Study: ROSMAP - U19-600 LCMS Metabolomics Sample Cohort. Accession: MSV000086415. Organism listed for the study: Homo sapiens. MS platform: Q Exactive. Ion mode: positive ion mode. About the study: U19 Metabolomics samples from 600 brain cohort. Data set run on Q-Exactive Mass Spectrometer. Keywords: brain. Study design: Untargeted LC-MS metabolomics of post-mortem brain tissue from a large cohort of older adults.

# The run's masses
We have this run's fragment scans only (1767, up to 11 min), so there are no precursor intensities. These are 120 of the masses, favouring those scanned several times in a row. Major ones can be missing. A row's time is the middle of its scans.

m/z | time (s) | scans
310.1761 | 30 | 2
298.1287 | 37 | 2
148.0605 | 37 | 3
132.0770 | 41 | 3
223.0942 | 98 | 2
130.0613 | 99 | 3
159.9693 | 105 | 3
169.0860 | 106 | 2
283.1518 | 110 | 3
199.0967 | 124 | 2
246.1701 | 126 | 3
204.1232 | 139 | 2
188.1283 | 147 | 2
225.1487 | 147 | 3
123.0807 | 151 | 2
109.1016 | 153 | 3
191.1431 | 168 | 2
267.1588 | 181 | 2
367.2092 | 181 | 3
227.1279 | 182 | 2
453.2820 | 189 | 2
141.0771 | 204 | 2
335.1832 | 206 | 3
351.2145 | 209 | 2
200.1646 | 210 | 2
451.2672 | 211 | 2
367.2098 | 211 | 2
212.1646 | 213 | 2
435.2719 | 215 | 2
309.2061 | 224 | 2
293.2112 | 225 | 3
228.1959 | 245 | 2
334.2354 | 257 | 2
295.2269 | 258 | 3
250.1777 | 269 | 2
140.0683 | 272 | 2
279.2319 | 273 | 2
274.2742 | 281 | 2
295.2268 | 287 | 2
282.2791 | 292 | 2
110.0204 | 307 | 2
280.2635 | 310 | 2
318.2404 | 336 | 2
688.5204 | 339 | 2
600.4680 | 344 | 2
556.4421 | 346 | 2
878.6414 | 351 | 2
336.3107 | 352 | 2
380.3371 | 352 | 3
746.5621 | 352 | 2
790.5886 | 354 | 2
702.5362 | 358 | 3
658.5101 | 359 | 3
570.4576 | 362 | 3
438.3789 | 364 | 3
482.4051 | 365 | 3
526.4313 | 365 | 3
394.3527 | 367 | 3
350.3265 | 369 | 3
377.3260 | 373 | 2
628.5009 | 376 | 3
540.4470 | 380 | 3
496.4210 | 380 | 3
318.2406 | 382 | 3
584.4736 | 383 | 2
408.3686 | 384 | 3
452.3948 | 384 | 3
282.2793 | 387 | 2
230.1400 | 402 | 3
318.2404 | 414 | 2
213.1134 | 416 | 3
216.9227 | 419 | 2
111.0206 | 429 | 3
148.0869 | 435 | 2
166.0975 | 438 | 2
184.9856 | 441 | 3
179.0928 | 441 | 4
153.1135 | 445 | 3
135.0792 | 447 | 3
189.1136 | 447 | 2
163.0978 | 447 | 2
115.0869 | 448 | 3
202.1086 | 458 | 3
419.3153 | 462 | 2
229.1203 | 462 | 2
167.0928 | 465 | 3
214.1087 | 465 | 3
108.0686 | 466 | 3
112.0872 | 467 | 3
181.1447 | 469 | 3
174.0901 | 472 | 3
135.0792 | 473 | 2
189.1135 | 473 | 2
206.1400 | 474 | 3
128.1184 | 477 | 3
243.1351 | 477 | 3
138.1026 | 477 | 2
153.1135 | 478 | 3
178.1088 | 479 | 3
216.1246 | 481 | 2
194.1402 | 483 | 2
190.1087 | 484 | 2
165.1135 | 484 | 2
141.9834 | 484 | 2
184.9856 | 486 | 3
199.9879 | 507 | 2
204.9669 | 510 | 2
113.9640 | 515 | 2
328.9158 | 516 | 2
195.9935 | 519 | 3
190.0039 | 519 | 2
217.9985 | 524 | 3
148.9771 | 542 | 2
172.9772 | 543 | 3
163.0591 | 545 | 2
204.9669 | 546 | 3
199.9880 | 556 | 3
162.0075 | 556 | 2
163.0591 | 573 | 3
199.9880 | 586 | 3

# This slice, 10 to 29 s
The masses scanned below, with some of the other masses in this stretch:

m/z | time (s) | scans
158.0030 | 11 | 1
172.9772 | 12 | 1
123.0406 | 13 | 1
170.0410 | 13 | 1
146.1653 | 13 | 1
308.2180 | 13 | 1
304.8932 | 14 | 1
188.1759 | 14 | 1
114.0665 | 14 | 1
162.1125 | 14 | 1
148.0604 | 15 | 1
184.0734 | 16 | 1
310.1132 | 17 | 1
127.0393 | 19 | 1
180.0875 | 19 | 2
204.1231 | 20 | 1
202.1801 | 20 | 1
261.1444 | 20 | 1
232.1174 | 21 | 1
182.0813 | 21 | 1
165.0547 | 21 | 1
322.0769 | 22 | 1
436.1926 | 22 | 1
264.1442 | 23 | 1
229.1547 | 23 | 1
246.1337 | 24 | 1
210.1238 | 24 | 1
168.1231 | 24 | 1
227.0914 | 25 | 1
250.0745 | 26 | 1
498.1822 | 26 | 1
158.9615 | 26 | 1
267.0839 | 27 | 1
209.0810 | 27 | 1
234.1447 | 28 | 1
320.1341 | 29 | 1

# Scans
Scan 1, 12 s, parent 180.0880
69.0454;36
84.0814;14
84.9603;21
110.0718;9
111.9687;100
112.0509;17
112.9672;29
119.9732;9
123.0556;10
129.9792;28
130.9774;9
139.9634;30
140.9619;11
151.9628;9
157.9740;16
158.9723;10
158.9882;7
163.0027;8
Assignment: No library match. Formula: undetermined. Low-mass fragments fit 123.0556 C6H7N2O+, 112.0509 C4H6N3O+, 110.0718 C5H8N3+.

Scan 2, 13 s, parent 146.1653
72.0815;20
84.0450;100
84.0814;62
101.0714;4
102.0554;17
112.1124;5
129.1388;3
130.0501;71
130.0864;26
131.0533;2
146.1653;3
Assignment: Ion formula C7H20N3+; adduct and structure open. Some main peaks are unassigned, so the spectrum may be mixed.

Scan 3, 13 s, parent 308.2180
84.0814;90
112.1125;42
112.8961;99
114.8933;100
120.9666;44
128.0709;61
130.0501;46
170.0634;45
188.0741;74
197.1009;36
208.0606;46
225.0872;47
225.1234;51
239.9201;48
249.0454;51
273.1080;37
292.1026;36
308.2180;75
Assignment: Ion formula probably C13H30N3O5+. Some main peaks are unassigned, so the spectrum may be mixed.

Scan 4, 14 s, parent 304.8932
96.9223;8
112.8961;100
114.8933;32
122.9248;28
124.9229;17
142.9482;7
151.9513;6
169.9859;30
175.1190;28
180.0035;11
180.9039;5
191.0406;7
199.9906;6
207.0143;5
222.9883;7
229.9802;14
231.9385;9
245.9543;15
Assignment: Likely inorganic or metal-containing ion. This scan alone may not settle the call.

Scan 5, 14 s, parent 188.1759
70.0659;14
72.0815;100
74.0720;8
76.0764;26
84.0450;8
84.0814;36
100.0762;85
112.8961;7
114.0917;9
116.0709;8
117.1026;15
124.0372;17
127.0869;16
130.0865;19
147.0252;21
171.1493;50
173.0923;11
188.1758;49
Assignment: Likely N1-Acetylspermidine, CC(=O)NCCCNCCCCN (C9H21N3O, [M+H]+). Class: Carboximidic acids and derivatives.
Possible structures for C9H21N3O [M+H]+ (probability): N1-Acetylspermidine, CC(=O)NCCCNCCCCN: 0.76; N8-Acetylspermidine, CC(=O)NCCCCNCCCN: 0.03; other: 0.21
Peak formulas, by exact mass: 188.1758: precursor; 171.1493: C9H19N2O+ loss of NH3; 117.1026: C5H13N2O+ loss of C4H9N; 114.0917: C6H12NO+ loss of C3H10N2; 100.0762: C5H10NO+ loss of C4H12N2; 84.0814: C5H10N+; 84.0450: C4H6NO+; 76.0764: C3H10NO+; 72.0815: C4H10N+; 70.0659: C4H8N+

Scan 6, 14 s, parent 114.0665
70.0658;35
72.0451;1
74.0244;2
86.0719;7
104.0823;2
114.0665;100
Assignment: Ion formula C4H8N3O+; adduct and structure open.

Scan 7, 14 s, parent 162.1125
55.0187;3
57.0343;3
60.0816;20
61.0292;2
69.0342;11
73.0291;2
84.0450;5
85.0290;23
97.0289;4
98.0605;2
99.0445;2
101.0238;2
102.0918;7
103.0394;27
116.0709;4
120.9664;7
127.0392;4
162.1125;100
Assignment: Ion formula C7H16NO3+; adduct and structure open.
Peak formulas, by exact mass: 162.1125: precursor; 116.0709: C5H10NO2+ loss of C2H6O; 103.0394: C4H7O3+ loss of C3H9N; 102.0918: C5H12NO+ loss of C2H4O2; 99.0445: C5H7O2+; 98.0605: C5H8NO+; 85.0290: C4H5O2+; 84.0450: C4H6NO+; 73.0291: C3H5O2+ loss of C4H11NO; 69.0342: C4H5O+; 61.0292: C2H5O2+; 60.0816: C3H10N+; 57.0343: C3H5O+; 55.0187: C3H3O+

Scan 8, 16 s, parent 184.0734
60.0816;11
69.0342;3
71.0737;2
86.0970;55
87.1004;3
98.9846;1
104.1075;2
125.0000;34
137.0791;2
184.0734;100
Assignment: [M]+ of Phosphocholine (C5H15NO4P); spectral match. C[N+](C)(C)CCOP(=O)(O)O A positional isomer or stereoisomer could give the same spectrum.
Peak formulas, by exact mass: 184.0734: precursor; 125.0000: C2H6O4P+ loss of C3H9N; 104.1075: C5H14NO+ choline; 98.9846: H4O4P+ loss of C5H11N; 86.0970: C5H12N+ loss of H3PO4; 60.0816: C3H10N+ protonated trimethylamine

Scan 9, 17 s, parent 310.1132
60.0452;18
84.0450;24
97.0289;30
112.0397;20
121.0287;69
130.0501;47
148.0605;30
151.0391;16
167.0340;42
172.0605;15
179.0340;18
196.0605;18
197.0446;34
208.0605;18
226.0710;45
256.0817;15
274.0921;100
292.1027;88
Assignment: Tentatively N-acetylneuraminate, CC(=O)NC1C(O)CC(O)(C(=O)O)OC1C(O)C(O)CO (C11H19NO9, [M+H]+). Class: Organooxygen compounds.
Possible structures for C11H19NO9 [M+H]+ (probability): N-acetylneuraminate, CC(=O)NC1C(O)CC(O)(C(=O)O)OC1C(O)C(O)CO: 0.62; Aceneuramic acid, CC(=O)NC(C(O)CC(=O)C(=O)O)C(O)C(O)C(O)CO: 0.08; CC(=O)NC(C(O)C(O)CO)C1OC(O)(C(=O)O)CC1O: 0.04; CC(=O)NC1C(O)CC2(OC1C(O)C(O)CO)OC2(O)O: 0.03; other: 0.23
Peak formulas, by exact mass: 292.1027: C11H18NO8+ loss of H2O; 274.0921: C11H16NO7+ loss of 2 H2O; 256.0817: C11H14NO6+ loss of 3 H2O; 226.0710: C10H12NO5+; 208.0605: C10H10NO4+; 197.0446: C9H9O5+; 196.0605: C9H10NO4+; 179.0340: C9H7O4+; 172.0605: C7H10NO4+; 167.0340: C8H7O4+; 151.0391: C8H7O3+; 148.0605: C5H10NO4+; 130.0501: C5H8NO3+; 121.0287: C7H5O2+; 112.0397: C5H6NO2+; 97.0289: C5H5O2+; 84.0450: C4H6NO+; 60.0452: C2H6NO+

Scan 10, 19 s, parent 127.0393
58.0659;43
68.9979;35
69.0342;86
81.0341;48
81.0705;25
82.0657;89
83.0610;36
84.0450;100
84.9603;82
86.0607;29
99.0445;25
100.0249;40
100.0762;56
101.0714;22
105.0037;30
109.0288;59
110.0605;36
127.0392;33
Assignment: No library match. Formula: undetermined. Losses from the precursor: H2O to 109.0288, CO to 99.0445, CH2O2 to 81.0341. Low-mass fragments fit 109.0288 C6H5O2+, 99.0445 C5H7O2+, 81.0341 C5H5O+.

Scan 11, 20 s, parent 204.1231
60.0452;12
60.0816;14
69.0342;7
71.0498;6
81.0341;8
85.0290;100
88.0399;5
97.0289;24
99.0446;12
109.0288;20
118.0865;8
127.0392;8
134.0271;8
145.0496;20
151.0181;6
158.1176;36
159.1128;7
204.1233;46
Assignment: Ion formula C9H18NO4+; adduct and structure open.
Peak formulas, by exact mass: 204.1233: precursor; 158.1176: C8H16NO2+ loss of CH2O2; 145.0496: C6H9O4+ loss of C3H9N; 127.0392: C6H7O3+; 118.0865: C5H12NO2+ loss of C4H6O2; 109.0288: C6H5O2+; 99.0446: C5H7O2+; 97.0289: C5H5O2+; 88.0399: C3H6NO2+; 85.0290: C4H5O2+; 81.0341: C5H5O+; 71.0498: C4H7O+; 69.0342: C4H5O+; 60.0816: C3H10N+; 60.0452: C2H6NO+

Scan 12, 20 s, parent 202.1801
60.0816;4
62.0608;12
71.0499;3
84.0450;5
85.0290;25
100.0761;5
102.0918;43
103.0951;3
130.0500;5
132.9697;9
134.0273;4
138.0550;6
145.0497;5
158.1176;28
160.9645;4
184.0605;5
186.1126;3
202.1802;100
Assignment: Ion formula C11H24NO2+; adduct and structure open.
Peak formulas, by exact mass: 202.1802: precursor; 158.1176: C8H16NO2+ loss of C3H8; 102.0918: C5H12NO+; 100.0761: C5H10NO+; 85.0290: C4H5O2+; 84.0450: C4H6NO+; 71.0499: C4H7O+; 62.0608: C2H8NO+; 60.0816: C3H10N+

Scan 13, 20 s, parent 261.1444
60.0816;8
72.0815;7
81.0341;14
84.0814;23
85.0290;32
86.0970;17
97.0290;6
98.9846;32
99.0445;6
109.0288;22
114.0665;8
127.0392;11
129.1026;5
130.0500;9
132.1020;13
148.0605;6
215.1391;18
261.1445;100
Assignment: Ion C11H21N2O5+, likely [M+H]+ of C11H20N2O5; structure open. This scan alone may not settle the call.
Peak formulas, by exact mass: 261.1445: precursor; 215.1391: C10H19N2O3+ loss of CH2O2; 148.0605: C5H10NO4+; 132.1020: C6H14NO2+; 130.0500: C5H8NO3+; 129.1026: C6H13N2O+; 127.0392: C6H7O3+; 109.0288: C6H5O2+; 99.0445: C5H7O2+; 97.0290: C5H5O2+; 86.0970: C5H12N+; 85.0290: C4H5O2+; 84.0814: C5H10N+; 81.0341: C5H5O+; 72.0815: C4H10N+; 60.0816: C3H10N+

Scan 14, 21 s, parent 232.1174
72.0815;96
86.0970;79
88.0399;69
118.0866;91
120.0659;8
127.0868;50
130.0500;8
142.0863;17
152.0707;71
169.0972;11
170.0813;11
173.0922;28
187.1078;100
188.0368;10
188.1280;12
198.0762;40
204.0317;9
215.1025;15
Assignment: Ion C10H18NO5+, likely [M+H]+ of C10H17NO5; structure open. Class: Carboxylic acids and derivatives.
Peak formulas, by exact mass: 198.0762: C9H12NO4+; 188.1280: C9H18NO3+ loss of CO2; 170.0813: C8H12NO3+ loss of C2H6O2; 152.0707: C8H10NO2+; 142.0863: C7H12NO2+ loss of C3H6O3; 130.0500: C5H8NO3+; 120.0659: C4H10NO3+; 118.0866: C5H12NO2+; 88.0399: C3H6NO2+; 86.0970: C5H12N+; 72.0815: C4H10N+

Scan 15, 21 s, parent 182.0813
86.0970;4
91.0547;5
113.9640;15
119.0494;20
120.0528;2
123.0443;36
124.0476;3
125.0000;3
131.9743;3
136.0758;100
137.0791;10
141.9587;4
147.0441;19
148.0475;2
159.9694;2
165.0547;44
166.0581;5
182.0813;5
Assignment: Tyrosine, C9H11NO3, [M+H]+, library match (level 2). SMILES NC(Cc1ccc(O)cc1)C(=O)O Isomers are not excluded.
Peak formulas, by exact mass: 182.0813: precursor; 165.0547: C9H9O3+ loss of NH3; 147.0441: C9H7O2+ loss of H2O + NH3; 136.0758: C8H10NO+ loss of CH2O2; 123.0443: C7H7O2+ loss of C2H5NO; 119.0494: C8H7O+ loss of CH5NO2; 91.0547: C7H7+ loss of C2H5NO3

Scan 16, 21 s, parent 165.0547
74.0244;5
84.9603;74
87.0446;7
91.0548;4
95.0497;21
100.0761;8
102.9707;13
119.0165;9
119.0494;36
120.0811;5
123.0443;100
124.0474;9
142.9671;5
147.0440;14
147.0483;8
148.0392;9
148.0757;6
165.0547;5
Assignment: Elutes with scan 15, and together they fit one molecule, C9H11NO3, as [M+H]+ there and [M+H-NH3]+ here. That would make the ion C9H9O3+.
Peak formulas, by exact mass: 165.0547: precursor; 147.0440: C9H7O2+ loss of H2O; 123.0443: C7H7O2+ loss of C2H2O; 119.0494: C8H7O+ loss of CH2O2; 95.0497: C6H7O+ loss of C3H2O2; 91.0548: C7H7+ loss of C2H2O3

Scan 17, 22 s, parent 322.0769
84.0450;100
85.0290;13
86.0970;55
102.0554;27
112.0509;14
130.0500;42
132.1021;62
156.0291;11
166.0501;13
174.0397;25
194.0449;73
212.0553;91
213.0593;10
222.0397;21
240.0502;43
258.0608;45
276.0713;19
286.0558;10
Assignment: Ion C11H16NO10+, likely [M+H]+ of C11H15NO10; structure open. Class: Carboxylic acids and derivatives.
Peak formulas, by exact mass: 286.0558: C11H12NO8+ loss of 2 H2O; 276.0713: C10H14NO8+ loss of CH2O2; 258.0608: C10H12NO7+ loss of CH2O2 + H2O; 240.0502: C10H10NO6+; 222.0397: C10H8NO5+; 212.0553: C9H10NO5+; 194.0449: C9H8NO4+; 174.0397: C6H8NO5+; 166.0501: C8H8NO3+; 156.0291: C6H6NO4+; 130.0500: C5H8NO3+; 102.0554: C4H8NO2+; 86.0970: C5H12N+; 85.0290: C4H5O2+; 84.0450: C4H6NO+

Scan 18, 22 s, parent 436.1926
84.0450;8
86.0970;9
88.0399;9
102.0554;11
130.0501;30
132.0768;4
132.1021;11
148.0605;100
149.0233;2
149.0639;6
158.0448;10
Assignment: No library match. Formula: undetermined. Low-mass fragments fit 132.1021 C6H14NO2+, 130.0501 C5H8NO3+, 102.0554 C4H8NO2+, 88.0399 C3H6NO2+, 86.0970 C5H12N+, 84.0450 C4H6NO+.

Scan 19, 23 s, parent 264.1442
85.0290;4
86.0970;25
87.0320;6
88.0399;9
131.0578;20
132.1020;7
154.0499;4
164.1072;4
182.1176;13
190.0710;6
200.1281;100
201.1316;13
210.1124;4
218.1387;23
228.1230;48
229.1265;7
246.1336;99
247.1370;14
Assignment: Ion C11H22NO6+, likely [M+H]+ of C11H21NO6; structure open. Class: Carboxylic acids and derivatives.
Possible structures for C11H21NO6 [M+H]+ (probability): CC(C)CC(NCC(=O)C(O)C(O)CO)C(=O)O: 0.19; CC(C)CC(NCC1(O)OCC(O)C1O)C(=O)O (in silico): 0.06; other: 0.75
Peak formulas, by exact mass: 246.1336: C11H20NO5+ loss of H2O; 228.1230: C11H18NO4+ loss of 2 H2O; 218.1387: C10H20NO4+ loss of CH2O2; 210.1124: C11H16NO3+ loss of 3 H2O; 200.1281: C10H18NO3+ loss of CH2O2 + H2O; 190.0710: C7H12NO5+ loss of C4H10O; 182.1176: C10H16NO2+; 164.1072: C10H14NO+; 132.1020: C6H14NO2+; 88.0399: C3H6NO2+; 86.0970: C5H12N+

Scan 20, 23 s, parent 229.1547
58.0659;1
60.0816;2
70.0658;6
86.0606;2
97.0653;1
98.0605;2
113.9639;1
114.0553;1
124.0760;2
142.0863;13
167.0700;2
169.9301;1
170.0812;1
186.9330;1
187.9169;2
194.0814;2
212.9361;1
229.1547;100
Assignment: Ion C11H21N2O3+, likely [M+H]+ of C11H20N2O3; structure open.
Peak formulas, by exact mass: 229.1547: precursor; 170.0812: C8H12NO3+ loss of C3H9N; 142.0863: C7H12NO2+ loss of C4H9NO; 124.0760: C7H10NO+; 114.0553: C5H8NO2+; 98.0605: C5H8NO+; 97.0653: C6H9O+; 86.0606: C4H8NO+; 70.0658: C4H8N+; 60.0816: C3H10N+; 58.0659: C3H8N+

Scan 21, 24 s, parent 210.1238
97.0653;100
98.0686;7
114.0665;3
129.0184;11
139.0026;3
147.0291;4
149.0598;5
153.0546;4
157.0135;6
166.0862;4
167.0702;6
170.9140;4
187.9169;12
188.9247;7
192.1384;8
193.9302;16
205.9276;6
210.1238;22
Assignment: Ion formula probably C10H16N3O2+.
Peak formulas, by exact mass: 210.1238: precursor; 149.0598: C9H9O2+ loss of CH7N3; 97.0653: C6H9O+

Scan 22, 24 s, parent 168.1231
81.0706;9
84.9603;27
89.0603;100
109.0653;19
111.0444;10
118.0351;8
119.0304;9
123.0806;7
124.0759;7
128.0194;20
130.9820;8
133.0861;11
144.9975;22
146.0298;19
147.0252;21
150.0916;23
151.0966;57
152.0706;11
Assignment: Likely Triethylene glycol, OCCOCCOCCO (C6H14O4, [M+NH4]+).

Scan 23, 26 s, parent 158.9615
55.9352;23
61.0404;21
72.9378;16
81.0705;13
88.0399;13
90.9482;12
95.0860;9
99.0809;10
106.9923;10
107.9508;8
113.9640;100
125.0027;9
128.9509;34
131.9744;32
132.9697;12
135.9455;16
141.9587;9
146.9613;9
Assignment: Likely salt cluster ion.

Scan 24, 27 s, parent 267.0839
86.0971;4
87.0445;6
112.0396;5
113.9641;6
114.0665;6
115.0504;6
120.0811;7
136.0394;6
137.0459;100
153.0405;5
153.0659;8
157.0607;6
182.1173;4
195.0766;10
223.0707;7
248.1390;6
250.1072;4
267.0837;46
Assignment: Ion formula probably C11H16NaO6+. Another ion of the same compound would help confirm this.
Peak formulas, by exact mass: 267.0837: precursor; 153.0405: C4H9O6+; 137.0459: C4H9O5+; 87.0445: C4H7O2+

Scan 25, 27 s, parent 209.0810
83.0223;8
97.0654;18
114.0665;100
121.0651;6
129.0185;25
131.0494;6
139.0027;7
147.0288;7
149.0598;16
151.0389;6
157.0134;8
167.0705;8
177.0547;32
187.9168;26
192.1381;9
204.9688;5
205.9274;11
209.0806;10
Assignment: Ion formula C11H13O4+; adduct and structure open. This scan alone may not settle the call.

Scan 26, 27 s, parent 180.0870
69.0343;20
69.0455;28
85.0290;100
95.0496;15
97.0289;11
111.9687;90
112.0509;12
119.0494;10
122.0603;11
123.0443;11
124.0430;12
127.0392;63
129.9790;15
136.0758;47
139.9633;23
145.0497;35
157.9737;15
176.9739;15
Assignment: Ion C6H14NO5+, likely [M+NH4]+ of C6H10O5; structure open.

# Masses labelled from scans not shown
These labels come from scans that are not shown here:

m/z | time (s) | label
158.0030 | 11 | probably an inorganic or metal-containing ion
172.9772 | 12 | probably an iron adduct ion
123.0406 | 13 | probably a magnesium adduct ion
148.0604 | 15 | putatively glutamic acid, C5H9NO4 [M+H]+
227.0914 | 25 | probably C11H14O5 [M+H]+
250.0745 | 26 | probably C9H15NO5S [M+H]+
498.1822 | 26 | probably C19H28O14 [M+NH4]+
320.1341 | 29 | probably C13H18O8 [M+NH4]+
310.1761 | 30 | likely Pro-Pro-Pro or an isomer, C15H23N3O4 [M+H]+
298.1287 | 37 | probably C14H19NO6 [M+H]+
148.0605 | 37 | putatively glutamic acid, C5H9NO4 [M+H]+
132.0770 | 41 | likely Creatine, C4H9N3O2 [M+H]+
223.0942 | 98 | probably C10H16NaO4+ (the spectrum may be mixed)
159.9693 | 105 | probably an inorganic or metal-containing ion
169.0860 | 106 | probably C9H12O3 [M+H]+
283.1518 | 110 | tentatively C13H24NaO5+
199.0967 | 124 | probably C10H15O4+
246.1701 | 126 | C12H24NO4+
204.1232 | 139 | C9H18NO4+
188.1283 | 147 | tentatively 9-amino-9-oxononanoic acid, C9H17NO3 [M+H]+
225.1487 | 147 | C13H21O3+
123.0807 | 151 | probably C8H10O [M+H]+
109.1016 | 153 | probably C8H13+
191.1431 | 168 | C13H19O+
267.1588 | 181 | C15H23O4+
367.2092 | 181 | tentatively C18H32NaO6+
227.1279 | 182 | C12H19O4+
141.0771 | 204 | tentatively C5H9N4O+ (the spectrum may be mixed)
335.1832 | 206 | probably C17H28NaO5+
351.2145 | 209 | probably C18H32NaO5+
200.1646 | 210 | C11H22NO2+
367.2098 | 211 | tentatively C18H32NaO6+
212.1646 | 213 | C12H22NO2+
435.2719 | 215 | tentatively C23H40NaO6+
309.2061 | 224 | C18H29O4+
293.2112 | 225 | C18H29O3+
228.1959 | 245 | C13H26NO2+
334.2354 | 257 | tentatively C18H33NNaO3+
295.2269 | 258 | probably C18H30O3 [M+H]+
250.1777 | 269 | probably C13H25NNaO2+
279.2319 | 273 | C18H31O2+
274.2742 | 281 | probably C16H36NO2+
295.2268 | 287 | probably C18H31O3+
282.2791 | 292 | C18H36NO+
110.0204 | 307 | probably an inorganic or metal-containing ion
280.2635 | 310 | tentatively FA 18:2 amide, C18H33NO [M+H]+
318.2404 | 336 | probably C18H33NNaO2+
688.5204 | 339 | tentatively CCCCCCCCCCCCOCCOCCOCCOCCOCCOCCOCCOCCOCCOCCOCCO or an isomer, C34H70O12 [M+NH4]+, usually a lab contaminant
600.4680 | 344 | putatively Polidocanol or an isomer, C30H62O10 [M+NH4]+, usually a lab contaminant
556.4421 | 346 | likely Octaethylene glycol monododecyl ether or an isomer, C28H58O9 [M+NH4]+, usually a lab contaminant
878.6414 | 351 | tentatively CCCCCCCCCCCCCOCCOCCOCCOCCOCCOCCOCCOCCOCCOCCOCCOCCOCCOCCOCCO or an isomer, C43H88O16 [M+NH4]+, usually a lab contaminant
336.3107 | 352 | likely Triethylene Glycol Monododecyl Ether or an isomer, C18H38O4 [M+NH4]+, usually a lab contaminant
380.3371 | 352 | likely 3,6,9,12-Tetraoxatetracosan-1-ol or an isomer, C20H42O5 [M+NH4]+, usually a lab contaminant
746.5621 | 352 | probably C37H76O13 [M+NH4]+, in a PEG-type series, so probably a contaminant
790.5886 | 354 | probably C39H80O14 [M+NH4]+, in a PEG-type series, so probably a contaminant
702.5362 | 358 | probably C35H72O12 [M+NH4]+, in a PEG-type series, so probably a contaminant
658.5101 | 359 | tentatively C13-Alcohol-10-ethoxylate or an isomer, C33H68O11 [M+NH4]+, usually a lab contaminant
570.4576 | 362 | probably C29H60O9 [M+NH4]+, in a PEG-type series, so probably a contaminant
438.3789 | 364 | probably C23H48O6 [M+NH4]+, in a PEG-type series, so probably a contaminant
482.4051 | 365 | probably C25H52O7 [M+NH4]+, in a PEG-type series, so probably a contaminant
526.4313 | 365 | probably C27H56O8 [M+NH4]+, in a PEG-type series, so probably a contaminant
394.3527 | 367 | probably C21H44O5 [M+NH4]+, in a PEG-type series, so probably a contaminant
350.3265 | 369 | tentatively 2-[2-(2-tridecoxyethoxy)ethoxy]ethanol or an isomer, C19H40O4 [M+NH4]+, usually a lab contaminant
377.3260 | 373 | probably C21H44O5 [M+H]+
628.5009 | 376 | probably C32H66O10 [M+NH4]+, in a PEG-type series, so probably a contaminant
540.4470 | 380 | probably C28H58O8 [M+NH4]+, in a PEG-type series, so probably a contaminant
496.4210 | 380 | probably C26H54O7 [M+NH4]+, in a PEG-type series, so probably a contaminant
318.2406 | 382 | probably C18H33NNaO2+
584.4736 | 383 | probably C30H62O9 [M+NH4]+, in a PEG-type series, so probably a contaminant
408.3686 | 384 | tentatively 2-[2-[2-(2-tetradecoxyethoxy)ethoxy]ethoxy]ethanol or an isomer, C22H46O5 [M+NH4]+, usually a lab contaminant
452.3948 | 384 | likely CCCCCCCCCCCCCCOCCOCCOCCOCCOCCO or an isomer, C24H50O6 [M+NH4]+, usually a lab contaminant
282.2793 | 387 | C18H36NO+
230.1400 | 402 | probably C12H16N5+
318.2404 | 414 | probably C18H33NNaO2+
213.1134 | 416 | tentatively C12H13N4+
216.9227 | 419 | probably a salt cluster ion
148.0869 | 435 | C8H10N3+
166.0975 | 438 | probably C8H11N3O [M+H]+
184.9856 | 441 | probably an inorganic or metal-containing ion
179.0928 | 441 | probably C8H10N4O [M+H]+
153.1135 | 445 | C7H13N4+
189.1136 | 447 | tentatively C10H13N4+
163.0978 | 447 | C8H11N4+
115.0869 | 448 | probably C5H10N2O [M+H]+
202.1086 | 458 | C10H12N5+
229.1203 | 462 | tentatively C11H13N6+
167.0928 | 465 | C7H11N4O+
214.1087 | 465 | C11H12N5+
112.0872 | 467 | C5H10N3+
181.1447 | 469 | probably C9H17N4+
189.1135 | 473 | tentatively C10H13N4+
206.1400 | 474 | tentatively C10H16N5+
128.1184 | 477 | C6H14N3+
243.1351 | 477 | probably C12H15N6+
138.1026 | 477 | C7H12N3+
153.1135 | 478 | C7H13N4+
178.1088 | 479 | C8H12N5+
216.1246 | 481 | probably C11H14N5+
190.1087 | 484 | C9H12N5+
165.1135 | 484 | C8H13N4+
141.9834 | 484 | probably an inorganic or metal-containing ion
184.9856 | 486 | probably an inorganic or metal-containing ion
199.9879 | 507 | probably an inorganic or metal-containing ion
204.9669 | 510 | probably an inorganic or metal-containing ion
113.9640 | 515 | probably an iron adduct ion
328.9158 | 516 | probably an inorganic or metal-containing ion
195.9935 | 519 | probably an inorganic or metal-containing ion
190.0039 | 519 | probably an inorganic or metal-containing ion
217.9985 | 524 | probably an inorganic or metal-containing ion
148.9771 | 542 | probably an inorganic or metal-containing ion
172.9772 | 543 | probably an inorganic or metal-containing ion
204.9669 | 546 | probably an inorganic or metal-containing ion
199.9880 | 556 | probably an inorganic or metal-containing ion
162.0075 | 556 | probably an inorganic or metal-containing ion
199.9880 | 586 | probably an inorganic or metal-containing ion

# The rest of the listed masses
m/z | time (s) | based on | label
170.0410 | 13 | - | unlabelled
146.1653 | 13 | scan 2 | probably C7H20N3+ (the spectrum may be mixed)
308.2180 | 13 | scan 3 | tentatively C13H30N3O5+ (the spectrum may be mixed)
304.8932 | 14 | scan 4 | probably an inorganic or metal-containing ion
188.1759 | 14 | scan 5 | likely N1-Acetylspermidine, C9H21N3O [M+H]+
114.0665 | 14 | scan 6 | probably C4H8N3O+
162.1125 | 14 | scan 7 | C7H16NO3+
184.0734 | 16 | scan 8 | putatively Phosphocholine, C5H15NO4P [M]+
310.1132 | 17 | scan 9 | tentatively N-acetylneuraminate, C11H19NO9 [M+H]+
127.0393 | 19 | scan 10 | unlabelled
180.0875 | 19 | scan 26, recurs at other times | probably C6H10O5 [M+NH4]+ (perhaps background, or a peak's tail)
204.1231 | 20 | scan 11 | C9H18NO4+
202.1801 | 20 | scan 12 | C11H24NO2+
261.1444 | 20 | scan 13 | probably C11H20N2O5 [M+H]+
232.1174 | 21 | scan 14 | probably C10H17NO5 [M+H]+
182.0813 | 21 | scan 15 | putatively Tyrosine, C9H11NO3 [M+H]+
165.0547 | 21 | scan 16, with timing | probably [M+H-NH3]+ of the molecule that gives 182.0813 (putatively Tyrosine)
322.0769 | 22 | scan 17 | probably C11H15NO10 [M+H]+
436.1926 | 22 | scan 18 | unlabelled
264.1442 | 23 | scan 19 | probably C11H21NO6 [M+H]+
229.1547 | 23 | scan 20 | probably C11H20N2O3 [M+H]+
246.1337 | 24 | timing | probably [M+H-H2O]+ of the molecule that gives 264.1442 (C11H21NO6)
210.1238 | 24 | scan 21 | tentatively C10H16N3O2+
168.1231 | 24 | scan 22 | likely Triethylene glycol, C6H14O4 [M+NH4]+, usually a lab contaminant
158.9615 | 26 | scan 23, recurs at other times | probably a salt cluster ion (perhaps background, or a peak's tail)
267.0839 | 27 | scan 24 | tentatively C11H16NaO6+
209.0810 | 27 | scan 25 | probably C11H13O4+
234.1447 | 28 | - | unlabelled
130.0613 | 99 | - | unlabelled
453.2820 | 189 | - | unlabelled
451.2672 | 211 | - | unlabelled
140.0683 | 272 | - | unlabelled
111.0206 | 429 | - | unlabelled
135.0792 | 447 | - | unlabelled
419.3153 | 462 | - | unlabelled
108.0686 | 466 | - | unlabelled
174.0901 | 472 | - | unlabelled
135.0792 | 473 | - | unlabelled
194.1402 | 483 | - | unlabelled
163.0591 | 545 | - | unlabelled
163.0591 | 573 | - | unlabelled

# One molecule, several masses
- At 21 s, 2 masses probably come from one molecule, putatively Tyrosine (C9H11NO3): 182.0813 [M+H]+ and 165.0547 [M+H-NH3]+.
- At 23 s, 2 masses probably come from one molecule, C11H21NO6: 264.1442 [M+H]+ and 246.1337 [M+H-H2O]+.